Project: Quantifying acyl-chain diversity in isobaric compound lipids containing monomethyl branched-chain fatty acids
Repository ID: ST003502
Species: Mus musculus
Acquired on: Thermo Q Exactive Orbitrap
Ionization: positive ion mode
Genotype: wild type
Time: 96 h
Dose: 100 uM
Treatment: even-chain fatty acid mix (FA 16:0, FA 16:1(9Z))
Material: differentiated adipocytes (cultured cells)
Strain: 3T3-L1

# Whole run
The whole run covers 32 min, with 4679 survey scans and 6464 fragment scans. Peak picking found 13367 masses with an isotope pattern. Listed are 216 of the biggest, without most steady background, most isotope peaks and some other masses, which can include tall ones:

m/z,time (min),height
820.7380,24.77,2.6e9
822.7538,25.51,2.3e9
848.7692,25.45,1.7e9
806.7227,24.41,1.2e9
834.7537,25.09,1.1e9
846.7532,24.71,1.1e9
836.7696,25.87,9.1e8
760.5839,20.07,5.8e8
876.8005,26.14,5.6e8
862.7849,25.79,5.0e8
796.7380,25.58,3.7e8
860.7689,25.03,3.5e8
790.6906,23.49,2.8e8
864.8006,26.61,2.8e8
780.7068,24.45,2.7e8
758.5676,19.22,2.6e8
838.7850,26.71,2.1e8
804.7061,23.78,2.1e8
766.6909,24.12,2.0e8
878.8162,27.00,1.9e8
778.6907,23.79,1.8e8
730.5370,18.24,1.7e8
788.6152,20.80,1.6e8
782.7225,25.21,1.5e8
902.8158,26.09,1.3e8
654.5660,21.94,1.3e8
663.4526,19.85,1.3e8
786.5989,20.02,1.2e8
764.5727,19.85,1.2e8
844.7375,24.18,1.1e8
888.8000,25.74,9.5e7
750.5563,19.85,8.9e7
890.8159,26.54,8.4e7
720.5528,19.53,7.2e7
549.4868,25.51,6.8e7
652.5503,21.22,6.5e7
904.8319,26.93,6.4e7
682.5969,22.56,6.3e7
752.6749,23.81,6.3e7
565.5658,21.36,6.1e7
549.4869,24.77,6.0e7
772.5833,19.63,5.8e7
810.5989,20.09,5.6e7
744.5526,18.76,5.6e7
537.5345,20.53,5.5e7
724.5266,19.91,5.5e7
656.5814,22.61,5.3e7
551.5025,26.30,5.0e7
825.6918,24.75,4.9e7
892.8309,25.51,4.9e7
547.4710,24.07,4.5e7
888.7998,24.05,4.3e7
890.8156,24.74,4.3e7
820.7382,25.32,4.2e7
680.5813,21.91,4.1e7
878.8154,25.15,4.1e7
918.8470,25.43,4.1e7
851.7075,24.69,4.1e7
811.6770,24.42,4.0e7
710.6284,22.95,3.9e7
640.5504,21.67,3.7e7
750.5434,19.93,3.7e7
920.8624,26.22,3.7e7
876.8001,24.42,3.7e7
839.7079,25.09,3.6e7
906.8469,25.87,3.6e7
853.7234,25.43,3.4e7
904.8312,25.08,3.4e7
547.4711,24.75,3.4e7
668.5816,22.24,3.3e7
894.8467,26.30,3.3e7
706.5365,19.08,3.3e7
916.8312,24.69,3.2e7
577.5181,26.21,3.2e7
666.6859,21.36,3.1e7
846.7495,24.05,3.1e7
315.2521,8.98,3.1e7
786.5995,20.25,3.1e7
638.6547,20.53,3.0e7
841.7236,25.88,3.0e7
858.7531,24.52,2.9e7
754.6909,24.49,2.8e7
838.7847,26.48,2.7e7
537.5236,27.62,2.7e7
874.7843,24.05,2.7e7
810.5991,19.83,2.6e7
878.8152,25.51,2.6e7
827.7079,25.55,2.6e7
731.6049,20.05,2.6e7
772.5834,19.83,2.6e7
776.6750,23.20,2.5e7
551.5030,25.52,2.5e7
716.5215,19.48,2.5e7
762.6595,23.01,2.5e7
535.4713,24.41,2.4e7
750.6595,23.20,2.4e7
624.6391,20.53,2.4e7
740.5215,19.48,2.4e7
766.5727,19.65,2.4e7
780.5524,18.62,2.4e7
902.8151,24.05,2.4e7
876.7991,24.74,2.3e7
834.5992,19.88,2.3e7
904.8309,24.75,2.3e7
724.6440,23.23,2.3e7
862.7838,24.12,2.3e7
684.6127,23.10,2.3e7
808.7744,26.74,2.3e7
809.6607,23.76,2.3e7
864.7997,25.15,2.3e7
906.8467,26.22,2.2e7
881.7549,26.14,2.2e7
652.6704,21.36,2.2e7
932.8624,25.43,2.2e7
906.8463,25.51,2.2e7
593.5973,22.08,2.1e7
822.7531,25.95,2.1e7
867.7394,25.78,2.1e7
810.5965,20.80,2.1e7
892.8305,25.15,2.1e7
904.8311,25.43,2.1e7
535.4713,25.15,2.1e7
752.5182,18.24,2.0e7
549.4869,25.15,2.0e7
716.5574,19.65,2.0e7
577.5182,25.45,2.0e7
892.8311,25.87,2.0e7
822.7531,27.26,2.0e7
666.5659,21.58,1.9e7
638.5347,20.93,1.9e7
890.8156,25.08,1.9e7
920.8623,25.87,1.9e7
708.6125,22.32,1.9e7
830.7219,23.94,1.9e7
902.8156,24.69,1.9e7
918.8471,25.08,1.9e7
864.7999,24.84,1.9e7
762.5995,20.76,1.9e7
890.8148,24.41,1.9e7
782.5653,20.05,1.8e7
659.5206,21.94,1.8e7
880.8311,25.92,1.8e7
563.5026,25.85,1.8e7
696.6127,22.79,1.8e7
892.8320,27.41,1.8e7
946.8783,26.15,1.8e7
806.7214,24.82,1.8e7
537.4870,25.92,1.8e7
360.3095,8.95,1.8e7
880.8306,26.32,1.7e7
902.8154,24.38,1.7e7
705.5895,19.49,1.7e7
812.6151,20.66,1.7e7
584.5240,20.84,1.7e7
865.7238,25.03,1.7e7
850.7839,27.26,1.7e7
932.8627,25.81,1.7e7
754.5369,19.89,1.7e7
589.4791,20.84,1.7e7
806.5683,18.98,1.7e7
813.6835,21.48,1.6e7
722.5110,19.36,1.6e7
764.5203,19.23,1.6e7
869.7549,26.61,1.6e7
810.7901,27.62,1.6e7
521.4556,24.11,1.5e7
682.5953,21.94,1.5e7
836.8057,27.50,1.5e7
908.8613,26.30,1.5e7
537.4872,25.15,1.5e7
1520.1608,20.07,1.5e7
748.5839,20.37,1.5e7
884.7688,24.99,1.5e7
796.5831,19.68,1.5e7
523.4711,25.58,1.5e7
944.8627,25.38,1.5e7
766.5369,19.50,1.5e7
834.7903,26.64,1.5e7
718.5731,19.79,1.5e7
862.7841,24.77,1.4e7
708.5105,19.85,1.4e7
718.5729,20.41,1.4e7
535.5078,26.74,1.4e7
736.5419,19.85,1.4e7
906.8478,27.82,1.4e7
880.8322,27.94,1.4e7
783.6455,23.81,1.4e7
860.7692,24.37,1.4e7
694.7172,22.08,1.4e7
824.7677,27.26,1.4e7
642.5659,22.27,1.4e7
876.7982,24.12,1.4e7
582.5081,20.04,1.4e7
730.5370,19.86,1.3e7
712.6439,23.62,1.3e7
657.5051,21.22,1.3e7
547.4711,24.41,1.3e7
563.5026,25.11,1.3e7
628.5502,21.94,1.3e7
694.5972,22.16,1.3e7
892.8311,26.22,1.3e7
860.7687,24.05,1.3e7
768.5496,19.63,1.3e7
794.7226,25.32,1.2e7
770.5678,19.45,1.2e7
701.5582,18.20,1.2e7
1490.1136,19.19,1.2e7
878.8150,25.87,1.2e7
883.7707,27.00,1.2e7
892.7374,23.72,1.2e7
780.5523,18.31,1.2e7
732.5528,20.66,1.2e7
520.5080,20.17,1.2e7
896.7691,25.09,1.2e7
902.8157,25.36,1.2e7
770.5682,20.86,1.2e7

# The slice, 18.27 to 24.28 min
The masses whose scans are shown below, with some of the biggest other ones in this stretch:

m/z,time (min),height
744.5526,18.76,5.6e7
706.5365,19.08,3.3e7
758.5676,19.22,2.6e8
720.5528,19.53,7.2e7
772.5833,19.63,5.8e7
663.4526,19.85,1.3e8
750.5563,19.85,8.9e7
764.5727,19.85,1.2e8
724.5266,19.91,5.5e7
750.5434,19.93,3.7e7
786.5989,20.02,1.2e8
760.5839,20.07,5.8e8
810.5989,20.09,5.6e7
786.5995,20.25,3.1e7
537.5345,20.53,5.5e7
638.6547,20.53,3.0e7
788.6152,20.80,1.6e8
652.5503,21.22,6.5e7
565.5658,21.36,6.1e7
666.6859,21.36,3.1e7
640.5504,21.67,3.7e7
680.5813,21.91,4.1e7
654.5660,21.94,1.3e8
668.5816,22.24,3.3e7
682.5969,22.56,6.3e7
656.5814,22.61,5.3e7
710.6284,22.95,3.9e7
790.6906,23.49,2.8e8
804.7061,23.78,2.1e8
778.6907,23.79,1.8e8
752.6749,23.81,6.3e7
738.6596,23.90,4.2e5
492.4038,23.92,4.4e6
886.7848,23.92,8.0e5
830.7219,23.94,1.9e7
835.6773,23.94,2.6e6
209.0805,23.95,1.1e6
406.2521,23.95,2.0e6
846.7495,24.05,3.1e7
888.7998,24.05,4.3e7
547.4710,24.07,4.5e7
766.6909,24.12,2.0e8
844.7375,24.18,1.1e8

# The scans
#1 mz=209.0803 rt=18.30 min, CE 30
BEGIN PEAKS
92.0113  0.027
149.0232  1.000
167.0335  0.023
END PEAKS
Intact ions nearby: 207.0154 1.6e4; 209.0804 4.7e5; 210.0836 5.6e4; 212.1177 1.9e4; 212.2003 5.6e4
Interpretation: Ion C11H13O4+, likely [M+H]+ of C11H12O4; structure open. Estimated probability 1.00. Likely class: Benzene and substituted derivatives.
Possible structures for C11H12O4 [M+H]+ (probability):
- 2-propoxycarbonylbenzoic acid, CCCOC(=O)c1ccccc1C(=O)O (0.27)
- other (0.73)
Assigned peaks:
- 149.0232 C8H5O3+

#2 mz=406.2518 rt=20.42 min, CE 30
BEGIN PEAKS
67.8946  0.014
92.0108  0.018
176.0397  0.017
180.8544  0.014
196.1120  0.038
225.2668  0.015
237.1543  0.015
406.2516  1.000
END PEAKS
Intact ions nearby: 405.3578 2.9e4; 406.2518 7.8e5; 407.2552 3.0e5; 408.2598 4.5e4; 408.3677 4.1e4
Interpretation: Ion formula probably C30H32N+. This scan alone may not settle the call.

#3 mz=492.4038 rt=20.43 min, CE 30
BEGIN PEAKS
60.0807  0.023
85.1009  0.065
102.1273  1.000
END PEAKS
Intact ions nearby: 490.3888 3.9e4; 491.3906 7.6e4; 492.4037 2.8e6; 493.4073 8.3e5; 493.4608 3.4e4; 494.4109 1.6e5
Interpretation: Ion formula probably C30H54NO4+. Estimated probability 0.81.
Assigned peaks:
- 85.1009 C6H13+

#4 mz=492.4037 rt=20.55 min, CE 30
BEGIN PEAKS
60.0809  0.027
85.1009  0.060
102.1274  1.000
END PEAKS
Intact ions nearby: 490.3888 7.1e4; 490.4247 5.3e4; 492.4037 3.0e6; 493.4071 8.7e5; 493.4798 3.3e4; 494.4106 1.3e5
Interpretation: Ion formula probably C30H54NO4+. Estimated probability 0.81.
Assigned peaks:
- 85.1009 C6H13+

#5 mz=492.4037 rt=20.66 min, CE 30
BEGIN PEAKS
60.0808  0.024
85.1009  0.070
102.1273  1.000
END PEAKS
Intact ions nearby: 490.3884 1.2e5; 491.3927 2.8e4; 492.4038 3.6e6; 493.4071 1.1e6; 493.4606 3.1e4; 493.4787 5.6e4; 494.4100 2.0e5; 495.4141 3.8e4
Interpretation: Ion formula probably C30H54NO4+. Estimated probability 0.81.
Assigned peaks:
- 85.1009 C6H13+

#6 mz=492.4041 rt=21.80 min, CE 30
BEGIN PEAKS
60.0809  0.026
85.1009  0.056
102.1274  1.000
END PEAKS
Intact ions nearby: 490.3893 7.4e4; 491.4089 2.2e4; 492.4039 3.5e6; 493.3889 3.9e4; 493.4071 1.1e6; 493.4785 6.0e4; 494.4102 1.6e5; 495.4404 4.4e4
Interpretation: Ion formula probably C30H54NO4+. Estimated probability 0.81.
Assigned peaks:
- 85.1009 C6H13+

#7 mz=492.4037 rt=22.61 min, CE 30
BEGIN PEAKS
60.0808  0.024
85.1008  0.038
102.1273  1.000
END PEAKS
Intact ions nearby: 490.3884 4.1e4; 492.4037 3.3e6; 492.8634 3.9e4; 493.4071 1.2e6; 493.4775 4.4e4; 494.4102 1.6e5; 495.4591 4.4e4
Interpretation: Ion formula probably C30H54NO4+. Estimated probability 0.81.

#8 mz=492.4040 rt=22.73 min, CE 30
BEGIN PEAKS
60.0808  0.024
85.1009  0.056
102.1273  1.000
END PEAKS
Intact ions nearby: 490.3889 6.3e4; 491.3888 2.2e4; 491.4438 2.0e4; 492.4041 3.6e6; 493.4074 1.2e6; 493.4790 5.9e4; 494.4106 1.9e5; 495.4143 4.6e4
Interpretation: Ion formula probably C30H54NO4+. Estimated probability 0.81.
Assigned peaks:
- 85.1009 C6H13+

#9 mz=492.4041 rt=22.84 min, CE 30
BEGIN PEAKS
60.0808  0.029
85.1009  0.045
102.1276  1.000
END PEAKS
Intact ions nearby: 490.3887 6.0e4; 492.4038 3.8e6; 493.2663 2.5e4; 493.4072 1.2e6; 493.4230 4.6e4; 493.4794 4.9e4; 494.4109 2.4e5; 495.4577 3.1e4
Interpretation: Ion formula probably C30H54NO4+. Estimated probability 0.81.
Assigned peaks:
- 85.1009 C6H13+

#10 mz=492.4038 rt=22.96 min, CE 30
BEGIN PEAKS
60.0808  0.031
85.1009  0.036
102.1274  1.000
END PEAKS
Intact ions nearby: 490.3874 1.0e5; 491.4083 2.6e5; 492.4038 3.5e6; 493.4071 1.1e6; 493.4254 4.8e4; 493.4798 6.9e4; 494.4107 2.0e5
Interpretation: Ion formula probably C30H54NO4+. Estimated probability 0.81.

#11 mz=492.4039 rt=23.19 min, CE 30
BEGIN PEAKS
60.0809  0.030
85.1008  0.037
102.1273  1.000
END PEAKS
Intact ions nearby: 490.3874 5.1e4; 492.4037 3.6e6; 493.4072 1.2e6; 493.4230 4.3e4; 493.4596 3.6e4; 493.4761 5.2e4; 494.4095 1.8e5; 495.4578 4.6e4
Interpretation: Ion formula probably C30H54NO4+. Estimated probability 0.81.

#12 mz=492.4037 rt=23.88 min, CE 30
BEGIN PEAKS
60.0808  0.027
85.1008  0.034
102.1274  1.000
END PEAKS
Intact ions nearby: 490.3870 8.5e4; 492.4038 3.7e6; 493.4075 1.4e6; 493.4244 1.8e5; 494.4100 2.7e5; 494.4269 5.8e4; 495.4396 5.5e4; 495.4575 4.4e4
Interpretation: Ion formula probably C30H54NO4+. Estimated probability 0.81.

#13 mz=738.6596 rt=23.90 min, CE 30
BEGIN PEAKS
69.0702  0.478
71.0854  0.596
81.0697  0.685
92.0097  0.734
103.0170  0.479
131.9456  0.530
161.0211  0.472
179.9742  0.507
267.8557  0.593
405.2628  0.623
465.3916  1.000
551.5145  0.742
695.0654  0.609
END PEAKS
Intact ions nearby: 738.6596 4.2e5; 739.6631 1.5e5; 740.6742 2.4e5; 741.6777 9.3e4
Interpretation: Ion formula probably C45H88NO6+.

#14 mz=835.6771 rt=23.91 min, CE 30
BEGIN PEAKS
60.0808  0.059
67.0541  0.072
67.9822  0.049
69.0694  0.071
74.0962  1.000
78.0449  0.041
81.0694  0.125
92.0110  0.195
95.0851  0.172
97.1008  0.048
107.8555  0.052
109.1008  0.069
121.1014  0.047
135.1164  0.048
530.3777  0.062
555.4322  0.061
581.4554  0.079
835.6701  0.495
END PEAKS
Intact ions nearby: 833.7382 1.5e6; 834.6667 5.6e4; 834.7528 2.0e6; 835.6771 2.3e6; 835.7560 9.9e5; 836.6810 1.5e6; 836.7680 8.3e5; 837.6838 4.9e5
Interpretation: Ion formula C52H92NaO6+; adduct and structure open. Another ion of the same compound would help confirm this. Much of the strong signal is not assigned to this ion.

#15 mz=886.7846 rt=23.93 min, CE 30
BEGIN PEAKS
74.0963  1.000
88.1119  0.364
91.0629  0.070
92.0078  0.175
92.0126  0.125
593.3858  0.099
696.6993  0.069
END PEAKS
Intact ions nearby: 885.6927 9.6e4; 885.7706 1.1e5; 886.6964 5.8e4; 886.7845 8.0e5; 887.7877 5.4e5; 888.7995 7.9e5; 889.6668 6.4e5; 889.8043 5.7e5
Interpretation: Ion formula probably C56H104NO6+. Estimated probability 0.87.
Assigned peaks:
- 696.6993 C48H90NO+

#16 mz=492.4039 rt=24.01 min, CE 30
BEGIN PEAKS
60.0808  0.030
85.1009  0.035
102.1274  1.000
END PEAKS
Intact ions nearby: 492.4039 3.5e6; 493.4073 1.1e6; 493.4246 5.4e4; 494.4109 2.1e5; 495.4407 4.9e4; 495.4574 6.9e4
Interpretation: Ion formula probably C30H54NO4+. Estimated probability 0.81.

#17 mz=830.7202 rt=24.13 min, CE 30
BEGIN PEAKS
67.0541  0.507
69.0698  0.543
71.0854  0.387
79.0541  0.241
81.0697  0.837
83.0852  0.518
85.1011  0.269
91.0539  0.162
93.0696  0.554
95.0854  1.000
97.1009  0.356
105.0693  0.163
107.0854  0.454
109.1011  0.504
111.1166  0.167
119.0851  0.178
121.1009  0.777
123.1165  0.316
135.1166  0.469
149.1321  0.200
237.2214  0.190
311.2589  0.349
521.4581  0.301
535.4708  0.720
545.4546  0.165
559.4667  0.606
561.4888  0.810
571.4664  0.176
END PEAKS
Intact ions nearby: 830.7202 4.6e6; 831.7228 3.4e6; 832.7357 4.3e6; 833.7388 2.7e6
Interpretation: Ion C52H96NO6+, likely [M+NH4]+ of C52H92O6; structure open. Estimated probability 0.97. Likely class: Glycerolipids.
Assigned peaks:
- 67.0541 C5H7+
- 69.0698 C5H9+
- 71.0854 C5H11+
- 79.0541 C6H7+
- 81.0697 C6H9+
- 83.0852 C6H11+
- 85.1011 C6H13+
- 91.0539 C7H7+
- 93.0696 C7H9+
- 95.0854 C7H11+
- 97.1009 C7H13+
- 105.0693 C8H9+
- 107.0854 C8H11+
- 109.1011 C8H13+
- 111.1166 C8H15+
- 119.0851 C9H11+
- 121.1009 C9H13+
- 123.1165 C9H15+
- 135.1166 C10H15+
- 149.1321 C11H17+
- 237.2214 C16H29O+
- 535.4708 C34H63O4+
- 545.4546 C35H61O4+

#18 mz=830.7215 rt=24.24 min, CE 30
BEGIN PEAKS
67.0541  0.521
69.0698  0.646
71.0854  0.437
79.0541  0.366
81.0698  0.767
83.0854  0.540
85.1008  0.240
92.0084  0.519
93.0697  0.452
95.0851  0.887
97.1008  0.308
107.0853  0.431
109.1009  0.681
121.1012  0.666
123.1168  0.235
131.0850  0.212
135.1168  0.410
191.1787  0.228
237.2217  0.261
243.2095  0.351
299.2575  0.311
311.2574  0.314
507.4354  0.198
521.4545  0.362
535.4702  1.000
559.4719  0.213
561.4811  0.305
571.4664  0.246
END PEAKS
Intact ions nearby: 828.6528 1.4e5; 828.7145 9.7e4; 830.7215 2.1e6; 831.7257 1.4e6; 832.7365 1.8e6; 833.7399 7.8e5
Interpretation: Ion C52H96NO6+, likely [M+NH4]+ of C52H92O6; structure open. Estimated probability 0.94. Likely class: Glycerolipids.
Assigned peaks:
- 67.0541 C5H7+
- 69.0698 C5H9+
- 71.0854 C5H11+
- 79.0541 C6H7+
- 81.0698 C6H9+
- 83.0854 C6H11+
- 85.1008 C6H13+
- 93.0697 C7H9+
- 95.0851 C7H11+
- 97.1008 C7H13+
- 107.0853 C8H11+
- 109.1009 C8H13+
- 121.1012 C9H13+
- 123.1168 C9H15+
- 131.0850 C10H11+
- 135.1168 C10H15+
- 191.1787 C14H23+
- 243.2095 C18H27+
- 299.2575 C18H35O3+
- 311.2574 C19H35O3+
- 521.4545 C33H61O4+
- 535.4702 C34H63O4+
- 559.4719 C36H63O4+

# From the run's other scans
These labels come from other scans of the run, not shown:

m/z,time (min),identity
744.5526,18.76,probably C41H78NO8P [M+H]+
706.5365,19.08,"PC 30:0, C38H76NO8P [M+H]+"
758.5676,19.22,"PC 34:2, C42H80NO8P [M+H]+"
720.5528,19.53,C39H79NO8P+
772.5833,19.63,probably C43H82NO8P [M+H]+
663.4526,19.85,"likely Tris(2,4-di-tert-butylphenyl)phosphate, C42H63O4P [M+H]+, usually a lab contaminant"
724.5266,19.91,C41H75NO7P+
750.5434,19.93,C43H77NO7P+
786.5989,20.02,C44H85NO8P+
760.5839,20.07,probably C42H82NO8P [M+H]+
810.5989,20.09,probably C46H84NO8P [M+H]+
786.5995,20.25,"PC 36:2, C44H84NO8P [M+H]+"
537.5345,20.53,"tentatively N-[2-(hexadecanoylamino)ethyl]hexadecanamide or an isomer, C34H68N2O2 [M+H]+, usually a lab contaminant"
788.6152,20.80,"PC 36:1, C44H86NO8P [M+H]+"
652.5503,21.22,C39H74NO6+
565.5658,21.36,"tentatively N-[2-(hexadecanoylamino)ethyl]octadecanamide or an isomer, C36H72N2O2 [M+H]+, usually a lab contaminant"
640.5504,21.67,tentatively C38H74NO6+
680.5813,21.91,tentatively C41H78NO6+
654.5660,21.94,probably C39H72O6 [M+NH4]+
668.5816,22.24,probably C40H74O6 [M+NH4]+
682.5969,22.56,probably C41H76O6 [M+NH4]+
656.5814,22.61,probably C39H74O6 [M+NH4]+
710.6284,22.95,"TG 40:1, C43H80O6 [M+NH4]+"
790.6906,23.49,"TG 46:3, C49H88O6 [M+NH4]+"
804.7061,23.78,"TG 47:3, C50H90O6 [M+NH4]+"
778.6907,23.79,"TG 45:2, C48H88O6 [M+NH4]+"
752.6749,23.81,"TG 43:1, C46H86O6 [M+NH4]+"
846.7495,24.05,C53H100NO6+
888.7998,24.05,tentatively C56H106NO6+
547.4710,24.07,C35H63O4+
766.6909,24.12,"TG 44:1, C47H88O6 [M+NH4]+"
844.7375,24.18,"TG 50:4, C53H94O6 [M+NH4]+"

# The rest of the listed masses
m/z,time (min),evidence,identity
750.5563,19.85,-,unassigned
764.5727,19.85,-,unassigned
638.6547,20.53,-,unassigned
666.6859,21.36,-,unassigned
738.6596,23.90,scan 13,tentatively C45H88NO6+
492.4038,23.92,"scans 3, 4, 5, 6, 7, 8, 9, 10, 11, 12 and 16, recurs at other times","tentatively C30H54NO4+ (perhaps background, or a peak's tail)"
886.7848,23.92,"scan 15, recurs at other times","tentatively C56H104NO6+ (perhaps background, or a peak's tail)"
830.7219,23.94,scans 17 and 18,probably C52H92O6 [M+NH4]+
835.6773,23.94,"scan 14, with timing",probably [M+Na]+ of the molecule that gives 830.7219 (C52H92O6)
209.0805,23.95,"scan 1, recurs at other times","probably C11H12O4 [M+H]+ (perhaps background, or a peak's tail)"
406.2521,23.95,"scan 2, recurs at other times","tentatively C30H32N+ (perhaps background, or a peak's tail)"

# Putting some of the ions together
- At 23.94 min, 2 masses probably come from one molecule, C52H92O6: 830.7219 [M+NH4]+ and 835.6773 [M+Na]+.